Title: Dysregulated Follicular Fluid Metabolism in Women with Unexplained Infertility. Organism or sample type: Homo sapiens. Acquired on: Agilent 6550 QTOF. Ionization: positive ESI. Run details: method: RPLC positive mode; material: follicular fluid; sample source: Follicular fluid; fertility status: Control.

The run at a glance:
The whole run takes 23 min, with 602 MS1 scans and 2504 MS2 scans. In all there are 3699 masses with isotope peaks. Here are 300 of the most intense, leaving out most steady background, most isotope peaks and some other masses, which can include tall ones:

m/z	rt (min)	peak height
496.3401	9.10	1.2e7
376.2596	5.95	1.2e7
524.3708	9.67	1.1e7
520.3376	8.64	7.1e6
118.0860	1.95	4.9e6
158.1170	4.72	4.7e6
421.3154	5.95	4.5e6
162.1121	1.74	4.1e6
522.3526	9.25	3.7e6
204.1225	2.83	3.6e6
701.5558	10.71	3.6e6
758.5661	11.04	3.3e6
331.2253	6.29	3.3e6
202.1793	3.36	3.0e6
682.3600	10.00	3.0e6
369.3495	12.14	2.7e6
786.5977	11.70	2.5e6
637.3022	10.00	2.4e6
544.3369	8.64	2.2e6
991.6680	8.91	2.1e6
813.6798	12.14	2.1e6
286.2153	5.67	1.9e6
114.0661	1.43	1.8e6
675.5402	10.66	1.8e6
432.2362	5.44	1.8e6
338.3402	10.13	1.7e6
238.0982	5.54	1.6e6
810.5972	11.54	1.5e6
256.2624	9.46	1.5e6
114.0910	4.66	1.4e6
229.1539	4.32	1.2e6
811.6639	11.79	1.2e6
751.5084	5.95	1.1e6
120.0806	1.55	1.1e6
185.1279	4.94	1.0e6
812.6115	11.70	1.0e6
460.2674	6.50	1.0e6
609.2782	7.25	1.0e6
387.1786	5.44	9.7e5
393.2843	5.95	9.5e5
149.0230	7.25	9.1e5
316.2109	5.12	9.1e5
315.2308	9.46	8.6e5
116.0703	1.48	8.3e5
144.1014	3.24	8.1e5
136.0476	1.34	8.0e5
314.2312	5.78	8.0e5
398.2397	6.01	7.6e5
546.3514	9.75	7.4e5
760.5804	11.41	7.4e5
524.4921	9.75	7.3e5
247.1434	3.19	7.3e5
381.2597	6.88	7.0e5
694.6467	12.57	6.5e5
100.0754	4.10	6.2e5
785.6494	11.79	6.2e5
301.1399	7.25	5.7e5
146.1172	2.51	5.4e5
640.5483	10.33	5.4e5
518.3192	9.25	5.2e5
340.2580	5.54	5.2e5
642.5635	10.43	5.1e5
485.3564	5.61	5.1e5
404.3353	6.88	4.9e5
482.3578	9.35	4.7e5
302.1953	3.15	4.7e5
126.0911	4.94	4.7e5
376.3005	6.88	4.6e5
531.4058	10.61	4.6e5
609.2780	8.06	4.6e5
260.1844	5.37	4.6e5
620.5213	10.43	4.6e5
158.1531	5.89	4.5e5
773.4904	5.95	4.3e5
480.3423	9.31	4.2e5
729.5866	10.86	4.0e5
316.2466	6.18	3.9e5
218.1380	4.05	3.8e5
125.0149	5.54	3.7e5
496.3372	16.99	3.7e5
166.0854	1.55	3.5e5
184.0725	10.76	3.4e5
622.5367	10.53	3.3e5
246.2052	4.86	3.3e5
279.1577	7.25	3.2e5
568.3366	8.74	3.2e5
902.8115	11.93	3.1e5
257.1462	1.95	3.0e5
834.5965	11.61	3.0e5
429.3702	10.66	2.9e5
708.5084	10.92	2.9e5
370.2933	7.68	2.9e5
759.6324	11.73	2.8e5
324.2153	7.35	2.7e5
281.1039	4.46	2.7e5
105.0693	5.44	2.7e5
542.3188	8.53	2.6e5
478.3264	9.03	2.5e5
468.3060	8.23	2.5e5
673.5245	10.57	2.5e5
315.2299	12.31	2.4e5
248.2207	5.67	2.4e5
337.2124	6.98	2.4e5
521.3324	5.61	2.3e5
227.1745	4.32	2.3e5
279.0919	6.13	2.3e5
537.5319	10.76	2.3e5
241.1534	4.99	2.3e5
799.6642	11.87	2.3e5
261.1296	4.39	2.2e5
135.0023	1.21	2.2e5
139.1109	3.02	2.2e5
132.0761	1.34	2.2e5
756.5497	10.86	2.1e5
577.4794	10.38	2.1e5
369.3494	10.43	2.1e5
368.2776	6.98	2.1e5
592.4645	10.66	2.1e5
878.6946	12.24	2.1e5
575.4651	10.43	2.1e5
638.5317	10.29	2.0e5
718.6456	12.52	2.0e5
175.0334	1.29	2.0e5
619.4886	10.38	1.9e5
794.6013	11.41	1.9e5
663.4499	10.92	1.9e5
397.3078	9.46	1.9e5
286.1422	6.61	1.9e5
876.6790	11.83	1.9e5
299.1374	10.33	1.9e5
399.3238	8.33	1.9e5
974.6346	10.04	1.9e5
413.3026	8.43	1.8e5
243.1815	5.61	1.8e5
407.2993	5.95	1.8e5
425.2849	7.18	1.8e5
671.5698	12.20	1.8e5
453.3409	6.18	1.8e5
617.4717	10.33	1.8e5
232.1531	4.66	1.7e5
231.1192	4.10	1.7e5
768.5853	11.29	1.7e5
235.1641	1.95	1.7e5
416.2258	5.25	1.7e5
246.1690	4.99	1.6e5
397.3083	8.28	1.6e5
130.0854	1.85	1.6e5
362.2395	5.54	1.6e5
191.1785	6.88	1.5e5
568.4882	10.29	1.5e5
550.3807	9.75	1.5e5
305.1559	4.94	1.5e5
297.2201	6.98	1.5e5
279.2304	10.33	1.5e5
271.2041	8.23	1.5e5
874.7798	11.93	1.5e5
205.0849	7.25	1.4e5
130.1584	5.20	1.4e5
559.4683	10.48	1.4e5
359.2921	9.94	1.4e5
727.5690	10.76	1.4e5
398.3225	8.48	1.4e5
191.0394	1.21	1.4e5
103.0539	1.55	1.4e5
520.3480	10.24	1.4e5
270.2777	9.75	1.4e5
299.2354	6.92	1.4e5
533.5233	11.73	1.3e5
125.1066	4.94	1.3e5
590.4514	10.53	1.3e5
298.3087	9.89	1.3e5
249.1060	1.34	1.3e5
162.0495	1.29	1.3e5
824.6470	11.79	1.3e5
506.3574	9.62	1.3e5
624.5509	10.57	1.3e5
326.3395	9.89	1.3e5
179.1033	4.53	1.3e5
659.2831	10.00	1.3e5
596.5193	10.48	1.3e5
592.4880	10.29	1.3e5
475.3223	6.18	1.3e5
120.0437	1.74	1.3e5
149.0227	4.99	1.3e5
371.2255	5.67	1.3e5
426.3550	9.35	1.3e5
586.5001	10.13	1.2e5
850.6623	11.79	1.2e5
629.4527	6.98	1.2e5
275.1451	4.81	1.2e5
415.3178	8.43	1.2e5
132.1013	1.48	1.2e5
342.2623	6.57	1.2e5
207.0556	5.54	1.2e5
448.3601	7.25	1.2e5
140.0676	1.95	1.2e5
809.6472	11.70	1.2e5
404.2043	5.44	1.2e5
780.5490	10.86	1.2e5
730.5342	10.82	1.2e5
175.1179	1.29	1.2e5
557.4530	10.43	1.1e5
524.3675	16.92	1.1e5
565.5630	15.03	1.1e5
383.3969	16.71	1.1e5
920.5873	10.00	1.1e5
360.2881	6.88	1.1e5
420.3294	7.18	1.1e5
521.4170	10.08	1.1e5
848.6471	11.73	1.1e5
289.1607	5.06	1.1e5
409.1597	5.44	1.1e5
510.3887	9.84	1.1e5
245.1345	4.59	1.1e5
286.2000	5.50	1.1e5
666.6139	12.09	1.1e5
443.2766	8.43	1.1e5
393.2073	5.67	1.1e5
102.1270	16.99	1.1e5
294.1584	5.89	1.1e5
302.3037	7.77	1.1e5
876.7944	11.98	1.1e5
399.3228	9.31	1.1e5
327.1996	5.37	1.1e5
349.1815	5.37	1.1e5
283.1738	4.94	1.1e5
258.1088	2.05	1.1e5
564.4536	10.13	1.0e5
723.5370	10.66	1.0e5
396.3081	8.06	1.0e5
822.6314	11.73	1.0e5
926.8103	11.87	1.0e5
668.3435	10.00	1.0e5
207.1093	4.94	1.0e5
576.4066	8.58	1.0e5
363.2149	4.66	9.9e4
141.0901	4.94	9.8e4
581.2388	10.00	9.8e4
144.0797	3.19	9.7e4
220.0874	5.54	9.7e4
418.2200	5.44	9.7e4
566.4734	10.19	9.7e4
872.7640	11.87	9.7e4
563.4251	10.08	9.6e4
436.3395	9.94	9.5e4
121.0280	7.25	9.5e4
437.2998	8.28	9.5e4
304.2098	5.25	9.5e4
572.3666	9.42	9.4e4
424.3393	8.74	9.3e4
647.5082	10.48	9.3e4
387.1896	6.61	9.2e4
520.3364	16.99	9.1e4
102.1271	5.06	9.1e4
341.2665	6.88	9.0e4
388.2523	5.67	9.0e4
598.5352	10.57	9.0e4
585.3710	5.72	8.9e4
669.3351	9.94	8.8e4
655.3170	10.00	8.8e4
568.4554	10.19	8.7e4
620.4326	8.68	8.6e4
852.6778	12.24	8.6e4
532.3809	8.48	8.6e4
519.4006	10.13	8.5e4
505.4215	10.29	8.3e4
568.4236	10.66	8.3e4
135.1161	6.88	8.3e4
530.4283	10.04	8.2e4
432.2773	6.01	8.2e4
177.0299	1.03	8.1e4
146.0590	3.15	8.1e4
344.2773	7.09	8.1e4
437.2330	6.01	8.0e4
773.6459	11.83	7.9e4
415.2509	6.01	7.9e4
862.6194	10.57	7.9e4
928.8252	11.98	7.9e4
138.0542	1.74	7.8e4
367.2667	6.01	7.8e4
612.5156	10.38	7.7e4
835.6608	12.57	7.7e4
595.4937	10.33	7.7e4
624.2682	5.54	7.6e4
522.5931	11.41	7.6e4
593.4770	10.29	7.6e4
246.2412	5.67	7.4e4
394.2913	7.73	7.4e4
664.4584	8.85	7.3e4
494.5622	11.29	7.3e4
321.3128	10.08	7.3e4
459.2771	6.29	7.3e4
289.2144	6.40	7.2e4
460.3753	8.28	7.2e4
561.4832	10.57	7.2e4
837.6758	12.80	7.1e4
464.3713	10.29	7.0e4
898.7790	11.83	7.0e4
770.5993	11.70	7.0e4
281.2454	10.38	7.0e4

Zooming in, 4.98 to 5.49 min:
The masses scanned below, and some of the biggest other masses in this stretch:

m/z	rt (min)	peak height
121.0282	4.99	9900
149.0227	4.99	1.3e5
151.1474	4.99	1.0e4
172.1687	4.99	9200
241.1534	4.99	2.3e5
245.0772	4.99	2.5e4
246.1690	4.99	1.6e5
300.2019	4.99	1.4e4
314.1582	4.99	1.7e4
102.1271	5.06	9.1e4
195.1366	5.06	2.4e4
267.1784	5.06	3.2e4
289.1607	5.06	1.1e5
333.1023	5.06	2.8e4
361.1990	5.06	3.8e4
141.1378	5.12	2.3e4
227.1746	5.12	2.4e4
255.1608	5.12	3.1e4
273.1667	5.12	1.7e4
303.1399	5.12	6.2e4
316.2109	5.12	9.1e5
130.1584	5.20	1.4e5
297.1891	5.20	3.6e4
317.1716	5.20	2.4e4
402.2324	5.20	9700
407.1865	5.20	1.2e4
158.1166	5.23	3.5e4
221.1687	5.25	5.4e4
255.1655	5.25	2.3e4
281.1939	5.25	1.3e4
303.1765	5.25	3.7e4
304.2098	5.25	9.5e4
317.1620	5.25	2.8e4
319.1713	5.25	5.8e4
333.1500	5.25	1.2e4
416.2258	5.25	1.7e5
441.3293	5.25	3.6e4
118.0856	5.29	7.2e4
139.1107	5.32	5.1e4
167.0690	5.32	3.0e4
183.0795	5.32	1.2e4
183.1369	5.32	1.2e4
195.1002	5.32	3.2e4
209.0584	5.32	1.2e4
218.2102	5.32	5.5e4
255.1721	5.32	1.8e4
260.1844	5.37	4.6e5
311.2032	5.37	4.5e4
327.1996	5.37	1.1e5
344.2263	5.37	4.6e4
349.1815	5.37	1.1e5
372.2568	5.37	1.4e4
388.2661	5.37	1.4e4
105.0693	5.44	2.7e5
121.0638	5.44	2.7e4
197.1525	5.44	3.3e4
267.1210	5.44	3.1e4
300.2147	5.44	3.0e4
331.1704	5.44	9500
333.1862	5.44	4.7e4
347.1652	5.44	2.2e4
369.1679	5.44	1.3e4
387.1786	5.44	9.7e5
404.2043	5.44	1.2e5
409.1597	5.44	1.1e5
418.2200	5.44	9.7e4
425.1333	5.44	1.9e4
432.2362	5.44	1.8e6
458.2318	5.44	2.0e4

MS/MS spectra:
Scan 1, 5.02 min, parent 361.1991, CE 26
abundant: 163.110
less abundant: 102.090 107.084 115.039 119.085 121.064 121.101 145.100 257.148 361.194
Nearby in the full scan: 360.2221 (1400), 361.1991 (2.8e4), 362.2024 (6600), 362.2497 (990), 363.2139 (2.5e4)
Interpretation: Ion C21H29O5+, likely [M+H]+ of C21H28O5; structure open.
Peaks: 107.084 C8H11+; 115.039 C5H7O3+; 119.085 C9H11+; 121.064 C8H9O+; 121.101 C9H13+; 145.100 C11H13+; 163.110 C11H15O+; 361.194 C21H29O5+ precursor
Structure candidates for C21H28O5 [M+H]+, most likely first: Cortisone, CC12CCC(=O)C=C1CCC1C2C(=O)CC2(C)C1CCC2(O)C(=O)CO: 39%; COC1=CCC2CC3OC(=O)CC4C(C)=C(OC)CC(C2(C)C1=O)C34C (in silico): 3%; something else: 58%

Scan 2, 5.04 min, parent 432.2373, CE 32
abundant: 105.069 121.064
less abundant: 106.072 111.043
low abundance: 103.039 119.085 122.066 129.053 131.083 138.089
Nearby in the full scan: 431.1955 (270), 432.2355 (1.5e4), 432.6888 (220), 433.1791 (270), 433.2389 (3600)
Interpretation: Ion C24H34NO6+, likely [M+NH4]+ of C24H30O6; structure open.
Peaks: 103.039 C4H7O3+; 105.069 C8H9+; 111.043 C6H7O2+; 119.085 C9H11+; 121.064 C8H9O+; 129.053 C6H9O3+

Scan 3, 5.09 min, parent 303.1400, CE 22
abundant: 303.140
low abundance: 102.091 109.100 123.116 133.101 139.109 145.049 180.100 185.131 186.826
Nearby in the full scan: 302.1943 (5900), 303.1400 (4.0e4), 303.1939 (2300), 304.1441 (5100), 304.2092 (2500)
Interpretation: Small ions: 133.101 C10H13+, 123.116 C9H15+, 109.100 C8H13+. No confident formula. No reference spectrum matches.

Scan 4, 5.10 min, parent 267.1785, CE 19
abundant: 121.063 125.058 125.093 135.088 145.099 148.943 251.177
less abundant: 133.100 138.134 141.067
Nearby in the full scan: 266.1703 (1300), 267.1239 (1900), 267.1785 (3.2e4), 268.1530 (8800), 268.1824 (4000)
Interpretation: Small ions: 133.100 C10H13+. No confident formula. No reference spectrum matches.

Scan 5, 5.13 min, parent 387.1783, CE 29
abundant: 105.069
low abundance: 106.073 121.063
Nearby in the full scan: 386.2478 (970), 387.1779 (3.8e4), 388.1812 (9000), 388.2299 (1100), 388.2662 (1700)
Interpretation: [M+H]+ of C22H26O6; best candidate, uncertain: Cc1ccc(C2OC3COC(c4ccc(C)cc4)OC3C(C(O)CO)O2)cc1.
Peaks: 105.069 C8H9+
Structure candidates for C22H26O6 [M+H]+, most likely first: Cc1ccc(C2OC3COC(c4ccc(C)cc4)OC3C(C(O)CO)O2)cc1: 51%; Cc1ccc(C2OCC(C3OC(c4ccc(C)cc4)OC3C(O)CO)O2)cc1: 5%; Cc1ccc(C2OCC(C(O)C(O)C3COC(c4ccc(C)cc4)O3)O2)cc1: 4%; something else: 40%

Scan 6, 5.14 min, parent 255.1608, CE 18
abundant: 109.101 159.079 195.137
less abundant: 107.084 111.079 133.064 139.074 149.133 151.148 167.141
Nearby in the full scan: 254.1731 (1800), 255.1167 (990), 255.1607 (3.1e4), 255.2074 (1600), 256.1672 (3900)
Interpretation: Small ions: 151.148 C11H19+, 109.101 C8H13+, 107.084 C8H11+. No confident formula. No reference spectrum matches.

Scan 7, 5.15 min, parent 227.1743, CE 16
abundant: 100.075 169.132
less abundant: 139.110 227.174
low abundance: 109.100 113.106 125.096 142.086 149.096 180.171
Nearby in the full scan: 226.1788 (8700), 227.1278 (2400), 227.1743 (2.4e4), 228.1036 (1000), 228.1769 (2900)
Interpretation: Ion formula probably C12H23N2O2+.
Peaks: 100.075 C5H10NO+; 109.100 C8H13+; 113.106 C6H13N2+; 139.110 C9H15O+ loss of C3H8N2O; 142.086 C7H12NO2+ loss of C5H11N; 149.096 C10H13O+; 169.132 C9H17N2O+ loss of C3H6O; 227.174 C12H23N2O2+ precursor

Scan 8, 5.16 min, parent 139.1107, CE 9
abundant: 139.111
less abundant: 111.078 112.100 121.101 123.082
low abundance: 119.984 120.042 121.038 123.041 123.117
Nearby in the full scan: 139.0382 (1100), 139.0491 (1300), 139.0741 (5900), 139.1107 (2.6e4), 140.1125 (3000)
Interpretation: Composition C9H15O+; not identified further.

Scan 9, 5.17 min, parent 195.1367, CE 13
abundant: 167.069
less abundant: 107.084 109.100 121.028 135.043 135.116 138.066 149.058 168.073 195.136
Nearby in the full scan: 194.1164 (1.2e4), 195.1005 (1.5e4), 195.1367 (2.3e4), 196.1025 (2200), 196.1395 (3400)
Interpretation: Ion formula probably C12H19O2+. Some main peaks are unassigned, so the spectrum may be mixed.

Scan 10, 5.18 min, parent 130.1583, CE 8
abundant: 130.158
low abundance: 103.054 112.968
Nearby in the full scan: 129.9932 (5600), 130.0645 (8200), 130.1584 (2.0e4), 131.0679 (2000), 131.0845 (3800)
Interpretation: Composition C8H20N+; not identified further. A better scan would help confirm this.

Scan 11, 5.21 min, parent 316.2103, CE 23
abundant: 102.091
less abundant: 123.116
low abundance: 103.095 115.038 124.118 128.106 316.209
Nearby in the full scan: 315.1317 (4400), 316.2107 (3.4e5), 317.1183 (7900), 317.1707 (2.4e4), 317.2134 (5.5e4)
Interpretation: Ion C16H30NO5+, likely [M+H]+ of C16H29NO5; structure open.
Peaks: 102.091 C5H12NO+; 115.038 C5H7O3+; 123.116 C9H15+; 128.106 C7H14NO+; 316.209 C16H30NO5+ precursor
Structure candidates for C16H29NO5 [M+H]+, most likely first: COC(=O)CCC(=O)OCCN1C(C)(C)CC(O)CC1(C)C: 8%; CC1(C)CC(OC(=O)CCCC(=O)O)CC(C)(C)N1CCO (in silico): 3%; COC(=O)CCC(=O)OC1CC(C)(C)N(CCO)C(C)(C)C1 (in silico): 3%; something else: 86%

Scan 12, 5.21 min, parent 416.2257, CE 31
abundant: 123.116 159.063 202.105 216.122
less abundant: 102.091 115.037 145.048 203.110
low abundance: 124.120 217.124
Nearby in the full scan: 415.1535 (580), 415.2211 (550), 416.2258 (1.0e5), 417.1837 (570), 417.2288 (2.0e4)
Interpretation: Ion C20H34NO8+, likely [M+H]+ of C20H33NO8; structure open.
Peaks: 102.091 C5H12NO+; 123.116 C9H15+; 145.048 C6H9O4+; 159.063 C7H11O4+; 202.105 C9H16NO4+; 216.122 C10H18NO4+
Structure candidates for C20H33NO8 [M+H]+, most likely first: COC(=O)CCC(=O)OCCN1C(C)(C)CC(OC(=O)CCC(=O)O)CC1(C)C (in silico): 17%; something else: 83%

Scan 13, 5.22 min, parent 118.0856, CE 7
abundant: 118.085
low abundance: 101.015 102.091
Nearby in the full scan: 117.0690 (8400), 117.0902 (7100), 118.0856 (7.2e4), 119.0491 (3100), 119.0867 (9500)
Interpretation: Ion formula probably C5H12NO2+. May be an in-source fragment.

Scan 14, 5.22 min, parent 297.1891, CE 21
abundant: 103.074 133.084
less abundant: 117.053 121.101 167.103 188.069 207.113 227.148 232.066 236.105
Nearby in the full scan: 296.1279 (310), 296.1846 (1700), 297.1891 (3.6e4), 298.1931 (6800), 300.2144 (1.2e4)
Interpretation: Ion formula probably C13H29O7+. Some main peaks are unassigned, so the spectrum may be mixed.

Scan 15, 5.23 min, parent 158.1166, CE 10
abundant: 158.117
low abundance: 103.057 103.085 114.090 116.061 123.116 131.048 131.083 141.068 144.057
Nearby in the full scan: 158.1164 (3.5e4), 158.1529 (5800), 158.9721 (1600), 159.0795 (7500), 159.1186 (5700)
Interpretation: Ion formula probably C8H16NO2+.

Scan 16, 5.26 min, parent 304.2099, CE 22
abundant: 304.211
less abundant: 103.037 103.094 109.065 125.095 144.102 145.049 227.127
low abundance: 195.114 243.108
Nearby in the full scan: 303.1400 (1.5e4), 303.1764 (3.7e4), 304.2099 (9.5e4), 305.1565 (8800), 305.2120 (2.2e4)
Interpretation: Ion formula probably C15H30NO5+.
Peaks: 103.037 C4H7O3+; 109.065 C7H9O+; 125.095 C8H13O+; 145.049 C6H9O4+; 227.127 C12H19O4+; 304.211 C15H30NO5+ precursor

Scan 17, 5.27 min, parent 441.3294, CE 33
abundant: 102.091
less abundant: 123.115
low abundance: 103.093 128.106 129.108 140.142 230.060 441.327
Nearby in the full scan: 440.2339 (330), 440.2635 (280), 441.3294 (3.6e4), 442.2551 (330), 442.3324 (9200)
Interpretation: Ion C24H45N2O5+, likely [M+H]+ of C24H44N2O5; structure open. Likely class: Piperidines.
Peaks: 102.091 C5H12NO+; 140.142 C9H18N+; 441.327 C24H45N2O5+ precursor
Structure candidates for C24H44N2O5 [M+H]+, most likely first: CC1(C)CC(OC(=O)CCC(=O)OC2CC(C)(C)N(CCO)C(C)(C)C2)CC(C)(C)N1 (in silico): 16%; something else: 84%

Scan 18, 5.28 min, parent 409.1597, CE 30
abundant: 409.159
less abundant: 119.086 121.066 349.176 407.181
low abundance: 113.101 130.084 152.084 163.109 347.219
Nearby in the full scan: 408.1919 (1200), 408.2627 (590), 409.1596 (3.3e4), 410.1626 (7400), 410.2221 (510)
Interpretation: Elutes with scan 5, and together they fit one molecule, C22H26O6, as [M+H]+ there and [M+Na]+ here. The ion is then C22H26NaO6+.

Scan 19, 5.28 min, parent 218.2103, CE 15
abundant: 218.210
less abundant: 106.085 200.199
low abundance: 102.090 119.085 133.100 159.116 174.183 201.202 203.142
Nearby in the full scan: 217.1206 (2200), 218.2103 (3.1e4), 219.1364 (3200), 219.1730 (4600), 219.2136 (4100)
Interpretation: Composition C12H28NO2+; not identified further.
Peaks: 102.090 C5H12NO+; 106.085 C4H12NO2+; 200.199 C12H26NO+ loss of H2O; 218.210 C12H28NO2+ precursor
Structure candidates for C12H24O2 [M+NH4]+, most likely first: Dodecanoic acid, CCCCCCCCCCCC(=O)O: 25%; something else: 75%

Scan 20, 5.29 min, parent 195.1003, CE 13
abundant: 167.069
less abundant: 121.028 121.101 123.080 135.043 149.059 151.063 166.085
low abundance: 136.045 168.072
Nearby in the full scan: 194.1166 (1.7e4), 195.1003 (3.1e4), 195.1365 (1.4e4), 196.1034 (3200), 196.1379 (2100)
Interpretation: Ion C11H15O3+, likely [M+H]+ of C11H14O3; structure open. Likely class: Benzene and substituted derivatives.
Peaks: 121.028 C7H5O2+ loss of C4H10O; 121.101 C9H13+ loss of C2H2O3; 123.080 C8H11O+ loss of C3H4O2; 135.043 C8H7O2+ loss of C3H8O; 149.059 C9H9O2+ loss of C2H6O; 167.069 C9H11O3+ loss of C2H4
Structure candidates for C11H14O3 [M+H]+, most likely first: Ethyl 4-ethoxybenzoate, CCOC(=O)c1ccc(OCC)cc1: 43%; something else: 57%

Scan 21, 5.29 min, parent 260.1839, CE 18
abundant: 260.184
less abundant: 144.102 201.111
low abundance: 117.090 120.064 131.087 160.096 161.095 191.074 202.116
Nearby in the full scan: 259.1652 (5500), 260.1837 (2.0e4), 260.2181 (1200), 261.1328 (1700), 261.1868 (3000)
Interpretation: Composition C13H26NO4+; not identified further. Likely class: Fatty Acyls.
Peaks: 117.090 C6H13O2+; 120.064 C4H10NO3+; 144.102 C7H14NO2+; 160.096 C7H14NO3+; 161.095 C11H13O+; 201.111 C10H17O4+ loss of C3H9N; 260.184 C13H26NO4+ precursor

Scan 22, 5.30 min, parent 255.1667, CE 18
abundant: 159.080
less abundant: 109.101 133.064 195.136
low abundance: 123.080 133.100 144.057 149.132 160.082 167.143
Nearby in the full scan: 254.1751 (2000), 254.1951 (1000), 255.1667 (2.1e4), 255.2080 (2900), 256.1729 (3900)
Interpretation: No confident formula. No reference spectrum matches.

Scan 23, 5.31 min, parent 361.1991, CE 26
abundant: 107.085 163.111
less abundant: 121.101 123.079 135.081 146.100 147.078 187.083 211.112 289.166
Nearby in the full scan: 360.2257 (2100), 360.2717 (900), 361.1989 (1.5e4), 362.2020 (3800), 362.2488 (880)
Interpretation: Ion C21H29O5+, likely [M+H]+ of C21H28O5; structure open.

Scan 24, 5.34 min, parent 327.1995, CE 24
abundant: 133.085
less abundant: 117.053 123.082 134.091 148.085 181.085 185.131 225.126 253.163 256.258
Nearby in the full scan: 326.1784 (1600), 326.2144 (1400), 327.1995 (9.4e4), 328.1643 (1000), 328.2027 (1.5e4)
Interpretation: [M+H]+ of C14H30O8: heptaethylene glycol, OCCOCCOCCOCCOCCOCCOCCO.

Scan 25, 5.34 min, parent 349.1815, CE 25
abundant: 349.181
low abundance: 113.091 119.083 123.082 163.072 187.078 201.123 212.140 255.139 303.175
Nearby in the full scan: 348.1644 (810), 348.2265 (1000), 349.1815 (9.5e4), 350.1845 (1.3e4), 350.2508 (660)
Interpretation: Comes out with scan 24, and the two masses fit one molecule, C14H30O8, as [M+H]+ there and [M+Na]+ here. Likely heptaethylene glycol, OCCOCCOCCOCCOCCOCCOCCO (C14H30O8, [M+Na]+). Likely class: Organooxygen compounds. This ion alone may not settle the call.
Peaks: 303.175 C13H28NaO6+ loss of CH2O2; 349.181 C14H30NaO8+ precursor

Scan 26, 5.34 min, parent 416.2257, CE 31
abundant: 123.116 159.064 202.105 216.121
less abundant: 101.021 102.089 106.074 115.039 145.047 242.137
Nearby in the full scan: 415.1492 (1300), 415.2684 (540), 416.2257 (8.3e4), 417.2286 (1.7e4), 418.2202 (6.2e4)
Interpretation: Small ions: 123.116 C9H15+, 115.039 C5H7O3+. No confident formula. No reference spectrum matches.

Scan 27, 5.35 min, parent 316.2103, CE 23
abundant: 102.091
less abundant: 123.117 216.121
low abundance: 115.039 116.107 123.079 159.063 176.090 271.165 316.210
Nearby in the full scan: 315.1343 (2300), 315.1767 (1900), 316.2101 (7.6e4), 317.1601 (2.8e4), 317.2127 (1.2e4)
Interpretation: [M+H]+ of C16H29NO5; best candidate, uncertain: COC(=O)CCC(=O)OCCN1C(C)(C)CC(O)CC1(C)C.
Peaks: 102.091 C5H12NO+; 115.039 C5H7O3+; 159.063 C7H11O4+; 176.090 C7H14NO4+; 216.121 C10H18NO4+; 316.210 C16H30NO5+ precursor
Structure candidates for C16H29NO5 [M+H]+, most likely first: COC(=O)CCC(=O)OCCN1C(C)(C)CC(O)CC1(C)C: 60%; C=C(CC(=O)OC)OOCCN1C(C)(C)CC(O)CC1(C)C: 7%; COC(=O)CCC(=O)OCCN1C(C)(C)CCC(O)C1(C)C: 5%; something else: 28%

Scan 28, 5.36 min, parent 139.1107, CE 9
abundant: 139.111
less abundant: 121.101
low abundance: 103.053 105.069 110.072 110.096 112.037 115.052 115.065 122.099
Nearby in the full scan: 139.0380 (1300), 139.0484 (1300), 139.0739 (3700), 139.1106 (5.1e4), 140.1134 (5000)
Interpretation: Ion formula probably C9H15O+.
Peaks: 105.069 C8H9+; 121.101 C9H13+ loss of H2O; 139.111 C9H15O+ precursor

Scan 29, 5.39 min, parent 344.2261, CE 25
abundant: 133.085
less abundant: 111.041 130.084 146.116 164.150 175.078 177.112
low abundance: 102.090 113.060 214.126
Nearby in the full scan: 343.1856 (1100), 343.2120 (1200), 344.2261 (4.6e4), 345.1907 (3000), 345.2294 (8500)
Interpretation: Appears at about the same time as scan 24, and together they fit one molecule, C14H30O8, as [M+H]+ there and [M+NH4]+ here. [M+NH4]+ of C14H30O8; best candidate, uncertain: heptaethylene glycol, OCCOCCOCCOCCOCCOCCOCCO. A better scan would help confirm this.
Peaks: 113.060 C6H9O2+; 133.085 C6H13O3+; 177.112 C8H17O4+
Structure candidates for C14H30O8 [M+NH4]+, most likely first: heptaethylene glycol, OCCOCCOCCOCCOCCOCCOCCO: 54%; something else: 46%

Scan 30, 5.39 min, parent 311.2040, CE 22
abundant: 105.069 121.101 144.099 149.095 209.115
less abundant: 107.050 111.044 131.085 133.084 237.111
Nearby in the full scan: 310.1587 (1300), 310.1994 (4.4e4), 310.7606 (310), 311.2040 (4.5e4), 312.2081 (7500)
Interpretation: Ion formula probably C14H31O7+. This spectrum alone may not be enough to confirm it.

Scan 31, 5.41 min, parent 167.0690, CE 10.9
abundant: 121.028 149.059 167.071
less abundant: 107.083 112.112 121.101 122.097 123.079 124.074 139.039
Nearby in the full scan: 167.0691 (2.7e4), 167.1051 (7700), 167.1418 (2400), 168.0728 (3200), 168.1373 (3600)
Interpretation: Neutral losses: H2O to 149.059, C2H4 to 139.039, CO2 to 123.079, C2H6O to 121.028. Small ions: 139.039 C7H7O3+. No confident formula. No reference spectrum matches.

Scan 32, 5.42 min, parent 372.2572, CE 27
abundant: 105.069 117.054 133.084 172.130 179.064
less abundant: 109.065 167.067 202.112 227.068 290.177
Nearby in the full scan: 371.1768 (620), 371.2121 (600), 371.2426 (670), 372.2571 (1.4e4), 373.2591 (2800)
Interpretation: Small ions: 117.054 C5H9O3+, 105.069 C8H9+. No confident formula. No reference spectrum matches.

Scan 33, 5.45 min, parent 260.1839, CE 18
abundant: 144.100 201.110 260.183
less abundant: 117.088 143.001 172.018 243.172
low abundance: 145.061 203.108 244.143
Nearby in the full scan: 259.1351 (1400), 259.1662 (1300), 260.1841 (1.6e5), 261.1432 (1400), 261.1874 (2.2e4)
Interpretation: Ion formula probably C13H26NO4+. A better scan would help confirm this. Some main peaks are unassigned, so the spectrum may be mixed.

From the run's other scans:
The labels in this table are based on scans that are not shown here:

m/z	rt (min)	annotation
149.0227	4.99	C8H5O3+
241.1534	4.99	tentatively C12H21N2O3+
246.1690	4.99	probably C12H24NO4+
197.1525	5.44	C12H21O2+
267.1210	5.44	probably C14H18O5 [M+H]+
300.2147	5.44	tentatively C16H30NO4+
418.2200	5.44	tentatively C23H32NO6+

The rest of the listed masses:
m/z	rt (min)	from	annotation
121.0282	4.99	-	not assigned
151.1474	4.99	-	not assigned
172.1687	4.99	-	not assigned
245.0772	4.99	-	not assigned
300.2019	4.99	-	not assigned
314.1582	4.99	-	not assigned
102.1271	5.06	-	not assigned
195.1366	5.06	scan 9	tentatively C12H19O2+ (the spectrum may be mixed)
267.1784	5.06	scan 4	not assigned
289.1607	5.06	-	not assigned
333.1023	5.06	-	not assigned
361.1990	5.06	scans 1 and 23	probably C21H28O5 [M+H]+
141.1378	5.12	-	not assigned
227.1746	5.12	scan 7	tentatively C12H23N2O2+
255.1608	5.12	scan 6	not assigned
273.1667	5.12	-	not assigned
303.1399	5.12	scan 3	not assigned
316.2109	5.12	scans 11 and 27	tentatively COC(=O)CCC(=O)OCCN1C(C)(C)CC(O)CC1(C)C, C16H29NO5 [M+H]+, usually a lab contaminant
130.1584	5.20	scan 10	probably C8H20N+
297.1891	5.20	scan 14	tentatively C13H29O7+ (the spectrum may be mixed), in a PEG-type series, so probably a contaminant
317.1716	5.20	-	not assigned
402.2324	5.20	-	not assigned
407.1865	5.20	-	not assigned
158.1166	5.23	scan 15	tentatively C8H16NO2+
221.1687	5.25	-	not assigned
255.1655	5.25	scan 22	not assigned
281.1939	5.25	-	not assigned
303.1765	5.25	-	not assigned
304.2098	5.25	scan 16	tentatively C15H30NO5+
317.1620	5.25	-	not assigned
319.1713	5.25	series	probably a PEG-type polymer or detergent, one of a series 44.026 Da apart in neutral mass
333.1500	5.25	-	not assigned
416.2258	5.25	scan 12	probably C20H33NO8 [M+H]+
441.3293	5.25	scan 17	probably C24H44N2O5 [M+H]+
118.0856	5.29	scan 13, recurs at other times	tentatively C5H12NO2+ (perhaps background, or a peak's tail)
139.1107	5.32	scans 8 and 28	probably C9H15O+
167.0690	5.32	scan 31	not assigned
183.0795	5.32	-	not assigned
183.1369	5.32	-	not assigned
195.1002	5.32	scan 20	probably C11H14O3 [M+H]+
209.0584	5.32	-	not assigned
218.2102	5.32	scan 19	C12H28NO2+
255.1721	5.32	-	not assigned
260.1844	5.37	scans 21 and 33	C13H26NO4+
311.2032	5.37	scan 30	tentatively C14H31O7+
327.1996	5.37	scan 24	likely heptaethylene glycol, C14H30O8 [M+H]+, usually a lab contaminant
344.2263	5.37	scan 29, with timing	probably [M+NH4]+ of the molecule that gives 327.1996 (likely heptaethylene glycol), usually a lab contaminant
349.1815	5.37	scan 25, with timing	probably [M+Na]+ of the molecule that gives 327.1996 (likely heptaethylene glycol), usually a lab contaminant
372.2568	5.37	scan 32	not assigned
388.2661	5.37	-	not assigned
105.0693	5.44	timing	probably an in-source fragment of the molecule that gives 387.1786 (C22H26O6)
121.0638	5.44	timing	probably an in-source fragment of the molecule that gives 432.2362 (C24H30O6)
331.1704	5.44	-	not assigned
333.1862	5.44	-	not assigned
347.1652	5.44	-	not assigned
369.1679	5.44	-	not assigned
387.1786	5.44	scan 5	tentatively Cc1ccc(C2OC3COC(c4ccc(C)cc4)OC3C(C(O)CO)O2)cc1, C22H26O6 [M+H]+
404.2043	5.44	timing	probably [M+NH4]+ of the molecule that gives 387.1786 (C22H26O6)
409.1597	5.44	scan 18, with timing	probably [M+Na]+ of the molecule that gives 387.1786 (C22H26O6)
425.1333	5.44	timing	probably [M+K]+ of the molecule that gives 387.1786 (C22H26O6)
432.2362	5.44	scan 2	probably C24H30O6 [M+NH4]+
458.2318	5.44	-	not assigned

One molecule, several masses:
- At 5.37 min, 3 masses probably come from one molecule, likely heptaethylene glycol (C14H30O8), usually a lab contaminant: 327.1996 [M+H]+, 349.1815 [M+Na]+ and 344.2263 [M+NH4]+.
- At 5.44 min, 5 masses probably come from one molecule, tentatively Cc1ccc(C2OC3COC(c4ccc(C)cc4)OC3C(C(O)CO)O2)cc1 (C22H26O6): 387.1786 [M+H]+, 409.1597 [M+Na]+, 404.2043 [M+NH4]+, 425.1333 [M+K]+ and 105.0693 fragment.
- At 5.44 min, 2 masses probably come from one molecule, C24H30O6: 432.2362 [M+NH4]+ and 121.0638 fragment.